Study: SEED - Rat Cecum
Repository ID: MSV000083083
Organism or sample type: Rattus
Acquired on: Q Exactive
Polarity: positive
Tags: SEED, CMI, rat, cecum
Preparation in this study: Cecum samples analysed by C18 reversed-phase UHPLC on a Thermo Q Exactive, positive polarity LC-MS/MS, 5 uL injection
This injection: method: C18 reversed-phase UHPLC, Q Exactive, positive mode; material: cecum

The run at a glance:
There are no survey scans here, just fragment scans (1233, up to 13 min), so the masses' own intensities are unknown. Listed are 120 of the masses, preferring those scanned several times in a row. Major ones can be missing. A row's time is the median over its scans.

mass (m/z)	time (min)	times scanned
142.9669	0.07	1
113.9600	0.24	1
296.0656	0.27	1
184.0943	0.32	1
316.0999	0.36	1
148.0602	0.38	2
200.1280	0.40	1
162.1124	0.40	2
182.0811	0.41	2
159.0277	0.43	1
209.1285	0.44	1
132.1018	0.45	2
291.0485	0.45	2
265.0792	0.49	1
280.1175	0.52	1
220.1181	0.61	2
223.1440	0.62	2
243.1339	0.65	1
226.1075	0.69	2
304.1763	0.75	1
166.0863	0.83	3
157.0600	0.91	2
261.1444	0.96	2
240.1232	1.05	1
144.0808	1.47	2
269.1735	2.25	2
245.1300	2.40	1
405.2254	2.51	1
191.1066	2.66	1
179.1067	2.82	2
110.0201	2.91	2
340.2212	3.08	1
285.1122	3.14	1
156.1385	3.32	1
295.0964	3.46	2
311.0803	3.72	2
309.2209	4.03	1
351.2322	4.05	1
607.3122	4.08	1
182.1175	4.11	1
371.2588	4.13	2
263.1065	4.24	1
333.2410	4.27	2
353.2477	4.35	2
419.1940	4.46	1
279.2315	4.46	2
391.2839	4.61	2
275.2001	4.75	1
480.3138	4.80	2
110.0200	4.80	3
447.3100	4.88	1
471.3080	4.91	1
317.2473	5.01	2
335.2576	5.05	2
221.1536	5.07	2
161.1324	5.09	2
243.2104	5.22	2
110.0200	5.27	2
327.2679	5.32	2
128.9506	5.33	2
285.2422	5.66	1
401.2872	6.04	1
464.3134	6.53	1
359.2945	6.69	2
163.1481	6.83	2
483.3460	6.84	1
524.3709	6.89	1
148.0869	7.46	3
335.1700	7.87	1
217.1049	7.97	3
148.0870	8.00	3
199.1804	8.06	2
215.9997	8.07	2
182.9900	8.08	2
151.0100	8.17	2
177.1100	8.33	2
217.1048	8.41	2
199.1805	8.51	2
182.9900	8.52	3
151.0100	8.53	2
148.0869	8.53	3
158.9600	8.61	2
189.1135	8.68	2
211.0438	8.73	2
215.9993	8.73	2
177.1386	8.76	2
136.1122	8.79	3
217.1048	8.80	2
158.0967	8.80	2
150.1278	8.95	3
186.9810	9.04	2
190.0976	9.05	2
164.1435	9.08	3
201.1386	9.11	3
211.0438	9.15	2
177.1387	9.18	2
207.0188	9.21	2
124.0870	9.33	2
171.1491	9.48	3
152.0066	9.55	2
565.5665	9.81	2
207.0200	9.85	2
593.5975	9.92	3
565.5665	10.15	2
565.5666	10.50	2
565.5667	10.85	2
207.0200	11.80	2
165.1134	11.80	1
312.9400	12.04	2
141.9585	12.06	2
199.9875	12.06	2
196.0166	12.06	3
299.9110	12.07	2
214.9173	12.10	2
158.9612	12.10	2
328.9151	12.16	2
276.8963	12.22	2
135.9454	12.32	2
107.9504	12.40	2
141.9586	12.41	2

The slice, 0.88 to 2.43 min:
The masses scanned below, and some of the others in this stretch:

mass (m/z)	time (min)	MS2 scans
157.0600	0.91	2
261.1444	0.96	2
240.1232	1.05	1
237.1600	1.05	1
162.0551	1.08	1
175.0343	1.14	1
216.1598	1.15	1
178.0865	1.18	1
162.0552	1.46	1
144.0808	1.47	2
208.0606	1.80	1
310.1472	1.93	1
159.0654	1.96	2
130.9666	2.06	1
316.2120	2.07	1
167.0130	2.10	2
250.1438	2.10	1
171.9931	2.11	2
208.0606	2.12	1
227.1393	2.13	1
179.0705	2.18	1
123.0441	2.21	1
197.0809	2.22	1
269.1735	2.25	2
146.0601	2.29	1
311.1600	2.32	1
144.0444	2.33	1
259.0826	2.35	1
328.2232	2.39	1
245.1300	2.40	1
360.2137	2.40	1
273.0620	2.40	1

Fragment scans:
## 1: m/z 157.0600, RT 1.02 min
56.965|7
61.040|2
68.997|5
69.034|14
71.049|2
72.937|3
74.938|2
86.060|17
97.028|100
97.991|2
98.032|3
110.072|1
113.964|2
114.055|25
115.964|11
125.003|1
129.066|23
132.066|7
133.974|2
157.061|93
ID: Ion C6H9N2O3+, likely [M+H]+ of C6H8N2O3; structure open. Confidence 0.98.
Peaks: 68.997 C3HO2+ loss of C3H8N2O; 69.034 C4H5O+ loss of C2H4N2O2; 86.060 C4H8NO+ loss of C2HNO2; 97.028 C5H5O2+ loss of CH4N2O; 114.055 C5H8NO2+ loss of HNCO; 129.066 C5H9N2O2+ loss of CO; 157.061 C6H9N2O3+ precursor
Ranked candidates for C6H8N2O3 [M+H]+: 5-ethyl-1,3-diazinane-2,4,6-trione, CCC1C(=O)NC(=O)NC1=O 0.26; 6-(hydroxymethylidene)-5-methyl-1,3-diazinane-2,4-dione, CC1C(=O)NC(=O)NC1=CO 0.09; 4-methyl-2,6-dioxo-1,3-diazinane-5-carbaldehyde, CC1NC(=O)NC(=O)C1C=O 0.04; not listed 0.61

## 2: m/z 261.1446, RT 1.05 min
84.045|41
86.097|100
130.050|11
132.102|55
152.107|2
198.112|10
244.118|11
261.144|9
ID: Level 2: gamma-Glutamylleucine | C11H20N2O5 | [M+H]+ | CC(C)CC(N=C(O)CCC(N)C(=O)O)C(=O)O Isomers are not excluded.
Peaks: 84.045 C4H6NO+; 86.097 C5H12N+; 130.050 C5H8NO3+; 132.102 C6H14NO2+; 152.107 C9H14NO+; 198.112 C10H16NO3+ loss of CH5NO2; 244.118 C11H18NO5+ loss of NH3; 261.144 C11H21N2O5+ precursor

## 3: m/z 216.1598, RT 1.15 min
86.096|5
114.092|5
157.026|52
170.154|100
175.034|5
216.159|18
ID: Ion C11H22NO3+, likely [M+H]+ of C11H21NO3; structure open. Confidence 0.93. Likely class: Carboxylic acids and derivatives.
Peaks: 86.096 C5H12N+; 114.092 C6H12NO+; 170.154 C10H20NO+ loss of CH2O2; 216.159 C11H22NO3+ precursor
Ranked candidates for C11H21NO3 [M+H]+: CCC(C)C(NC(C)CC(C)=O)C(=O)O 0.11; CC(=O)CC(C)NC(CC(C)C)C(=O)O 0.04; not listed 0.85

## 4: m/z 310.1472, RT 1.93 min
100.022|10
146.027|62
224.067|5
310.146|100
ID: Ion C16H24NO3S+, likely [M+H]+ of C16H23NO3S; structure open. Confidence 0.75.
Peaks: 100.022 C4H6NS+; 146.027 C5H8NO2S+; 310.146 C16H24NO3S+ precursor
Ranked candidates for C16H23NO3S [M+H]+: CCC(C)(C)c1ccc(OCC2NC(C(=O)O)CS2)cc1 0.23; Cc1ccc(C(C)(C)C)c(OCC2NC(C(=O)O)CS2)c1 0.06; not listed 0.71

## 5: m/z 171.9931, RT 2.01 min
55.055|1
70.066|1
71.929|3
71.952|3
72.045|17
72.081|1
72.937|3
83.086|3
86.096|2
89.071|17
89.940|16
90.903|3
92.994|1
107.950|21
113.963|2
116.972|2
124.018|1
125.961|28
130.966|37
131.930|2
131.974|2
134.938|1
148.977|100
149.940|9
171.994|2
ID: Likely inorganic or metal-containing ion. Confidence 0.80.

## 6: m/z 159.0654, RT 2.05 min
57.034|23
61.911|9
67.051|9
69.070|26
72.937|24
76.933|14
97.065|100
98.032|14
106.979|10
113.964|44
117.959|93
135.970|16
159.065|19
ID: Likely inorganic or metal-containing ion. A better scan would help confirm this. Confidence 0.76.

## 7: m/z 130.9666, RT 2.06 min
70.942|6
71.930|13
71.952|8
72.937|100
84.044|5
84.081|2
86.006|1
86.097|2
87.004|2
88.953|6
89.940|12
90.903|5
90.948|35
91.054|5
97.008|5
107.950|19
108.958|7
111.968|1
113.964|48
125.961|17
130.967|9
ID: Likely inorganic or metal-containing ion. Confidence 0.80.

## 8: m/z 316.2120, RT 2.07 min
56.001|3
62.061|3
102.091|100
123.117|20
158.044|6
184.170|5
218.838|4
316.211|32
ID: Ion C16H30NO5+, likely [M+H]+ of C16H29NO5; structure open. Confidence 0.88.
Peaks: 102.091 C5H12NO+; 123.117 C9H15+; 158.044 C6H8NO4+; 184.170 C11H22NO+; 316.211 C16H30NO5+ precursor
Ranked candidates for C16H29NO5 [M+H]+: COC(=O)CCC(=O)OCCN1C(C)(C)CC(O)CC1(C)C 0.11; CC1(C)CC(OC(=O)CCCC(=O)O)CC(C)(C)N1CCO (in silico) 0.03; COC(=O)CCC(=O)OC1CC(C)(C)N(CCO)C(C)(C)C1 (in silico) 0.03; not listed 0.83

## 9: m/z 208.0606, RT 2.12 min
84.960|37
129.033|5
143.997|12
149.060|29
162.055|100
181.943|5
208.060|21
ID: Ion C10H10NO4+, likely [M+H]+ of C10H9NO4; structure open. Confidence 0.89.
Peaks: 129.033 C9H5O+ loss of CH5NO3; 149.060 C9H9O2+ loss of CHNO2; 162.055 C9H8NO2+ loss of CH2O2; 208.060 C10H10NO4+ precursor

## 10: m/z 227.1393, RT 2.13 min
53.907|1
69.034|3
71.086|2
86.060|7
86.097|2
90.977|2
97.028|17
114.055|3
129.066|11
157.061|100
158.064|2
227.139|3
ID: Tentatively pentobarbital, CCCC(C)C1(CC)C(=O)NC(=O)NC1=O (C11H18N2O3, [M+H]+). Confidence 0.61.
Peaks: 86.060 C4H8NO+; 97.028 C5H5O2+; 129.066 C5H9N2O2+ loss of C6H10O; 157.061 C6H9N2O3+ loss of C5H10; 227.139 C11H19N2O3+ precursor
Ranked candidates for C11H18N2O3 [M+H]+: pentobarbital, CCCC(C)C1(CC)C(=O)NC(=O)NC1=O 0.61; Amobarbital, CCC1(CCC(C)C)C(=O)N=C(O)NC1=O 0.14; 5-ethyl-5-pentan-3-yl-1,3-diazinane-2,4,6-trione, CCC(CC)C1(CC)C(=O)NC(=O)NC1=O 0.08; not listed 0.17

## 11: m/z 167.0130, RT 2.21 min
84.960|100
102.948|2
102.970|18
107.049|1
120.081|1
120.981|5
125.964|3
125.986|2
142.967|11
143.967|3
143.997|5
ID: Likely inorganic or metal-containing ion. Confidence 0.80.

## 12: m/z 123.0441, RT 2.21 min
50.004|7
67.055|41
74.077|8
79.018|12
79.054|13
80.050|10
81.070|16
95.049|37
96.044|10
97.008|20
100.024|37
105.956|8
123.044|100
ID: Ion formula C7H7O2+; adduct and structure open.

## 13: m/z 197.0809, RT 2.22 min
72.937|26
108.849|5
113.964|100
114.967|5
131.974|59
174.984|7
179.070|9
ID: Likely inorganic or metal-containing ion. Confidence 0.80.

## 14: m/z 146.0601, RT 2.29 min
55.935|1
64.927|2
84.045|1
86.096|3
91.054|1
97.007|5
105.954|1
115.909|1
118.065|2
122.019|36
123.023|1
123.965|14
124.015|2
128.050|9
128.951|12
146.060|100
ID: Ion formula C9H8NO+; adduct and structure open.

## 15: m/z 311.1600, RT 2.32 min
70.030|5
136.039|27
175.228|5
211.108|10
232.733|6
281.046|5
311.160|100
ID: Ion C15H23N2O5+, likely [M+H]+ of C15H22N2O5; structure open. Confidence 0.72.
Peaks: 136.039 C7H6NO2+; 211.108 C10H15N2O3+; 311.160 C15H23N2O5+ precursor

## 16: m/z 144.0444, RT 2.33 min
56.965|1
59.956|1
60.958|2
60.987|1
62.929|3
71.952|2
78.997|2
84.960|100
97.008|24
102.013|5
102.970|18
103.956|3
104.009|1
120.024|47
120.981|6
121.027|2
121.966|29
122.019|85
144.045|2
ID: Best ion formula, uncertain: C9H6NO+. This ion alone may not settle the call. Some main peaks are unassigned, so the spectrum may be mixed.

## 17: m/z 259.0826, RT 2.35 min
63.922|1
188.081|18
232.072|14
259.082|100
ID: Ion C12H11N4O3+, likely [M+H]+ of C12H10N4O3; structure open. Confidence 0.79.
Peaks: 188.081 C10H10N3O+ loss of C2HNO2; 232.072 C11H10N3O3+ loss of HCN; 259.082 C12H11N4O3+ precursor

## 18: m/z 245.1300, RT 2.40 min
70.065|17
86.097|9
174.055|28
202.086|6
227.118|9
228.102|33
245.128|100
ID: Low-mass fragments fit 86.097 C5H12N+, 70.065 C4H8N+. Formula: undetermined. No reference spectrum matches.

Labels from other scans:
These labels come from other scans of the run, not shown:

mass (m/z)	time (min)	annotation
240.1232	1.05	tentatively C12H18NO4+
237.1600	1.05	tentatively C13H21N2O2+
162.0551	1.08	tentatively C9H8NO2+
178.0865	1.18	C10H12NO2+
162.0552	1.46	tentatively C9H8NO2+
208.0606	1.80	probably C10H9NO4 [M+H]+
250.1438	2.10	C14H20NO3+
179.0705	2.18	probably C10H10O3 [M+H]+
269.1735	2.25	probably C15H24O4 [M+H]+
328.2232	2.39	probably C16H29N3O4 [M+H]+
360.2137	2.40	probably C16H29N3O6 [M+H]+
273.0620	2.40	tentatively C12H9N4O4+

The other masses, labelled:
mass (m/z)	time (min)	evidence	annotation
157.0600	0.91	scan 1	probably C6H8N2O3 [M+H]+
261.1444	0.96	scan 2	putatively gamma-Glutamylleucine or an isomer, C11H20N2O5 [M+H]+
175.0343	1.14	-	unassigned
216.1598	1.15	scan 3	probably C11H21NO3 [M+H]+
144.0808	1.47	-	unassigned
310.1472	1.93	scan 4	probably C16H23NO3S [M+H]+
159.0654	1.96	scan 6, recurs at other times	probably an inorganic or metal-containing ion (perhaps background, or a peak's tail)
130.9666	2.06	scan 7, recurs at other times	probably an inorganic or metal-containing ion (perhaps background, or a peak's tail)
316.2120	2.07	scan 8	probably C16H29NO5 [M+H]+
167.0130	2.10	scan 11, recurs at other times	probably an inorganic or metal-containing ion (perhaps background, or a peak's tail)
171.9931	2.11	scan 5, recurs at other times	probably an inorganic or metal-containing ion (perhaps background, or a peak's tail)
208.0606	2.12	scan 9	probably C10H9NO4 [M+H]+
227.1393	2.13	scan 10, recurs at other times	tentatively pentobarbital, C11H18N2O3 [M+H]+ (perhaps background, or a peak's tail)
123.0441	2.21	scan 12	probably C7H7O2+
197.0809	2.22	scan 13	probably an inorganic or metal-containing ion
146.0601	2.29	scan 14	probably C9H8NO+
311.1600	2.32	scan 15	probably C15H22N2O5 [M+H]+
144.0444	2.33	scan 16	tentatively C9H6NO+ (the spectrum may be mixed)
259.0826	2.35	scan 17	probably C12H10N4O3 [M+H]+
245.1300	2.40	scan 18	unassigned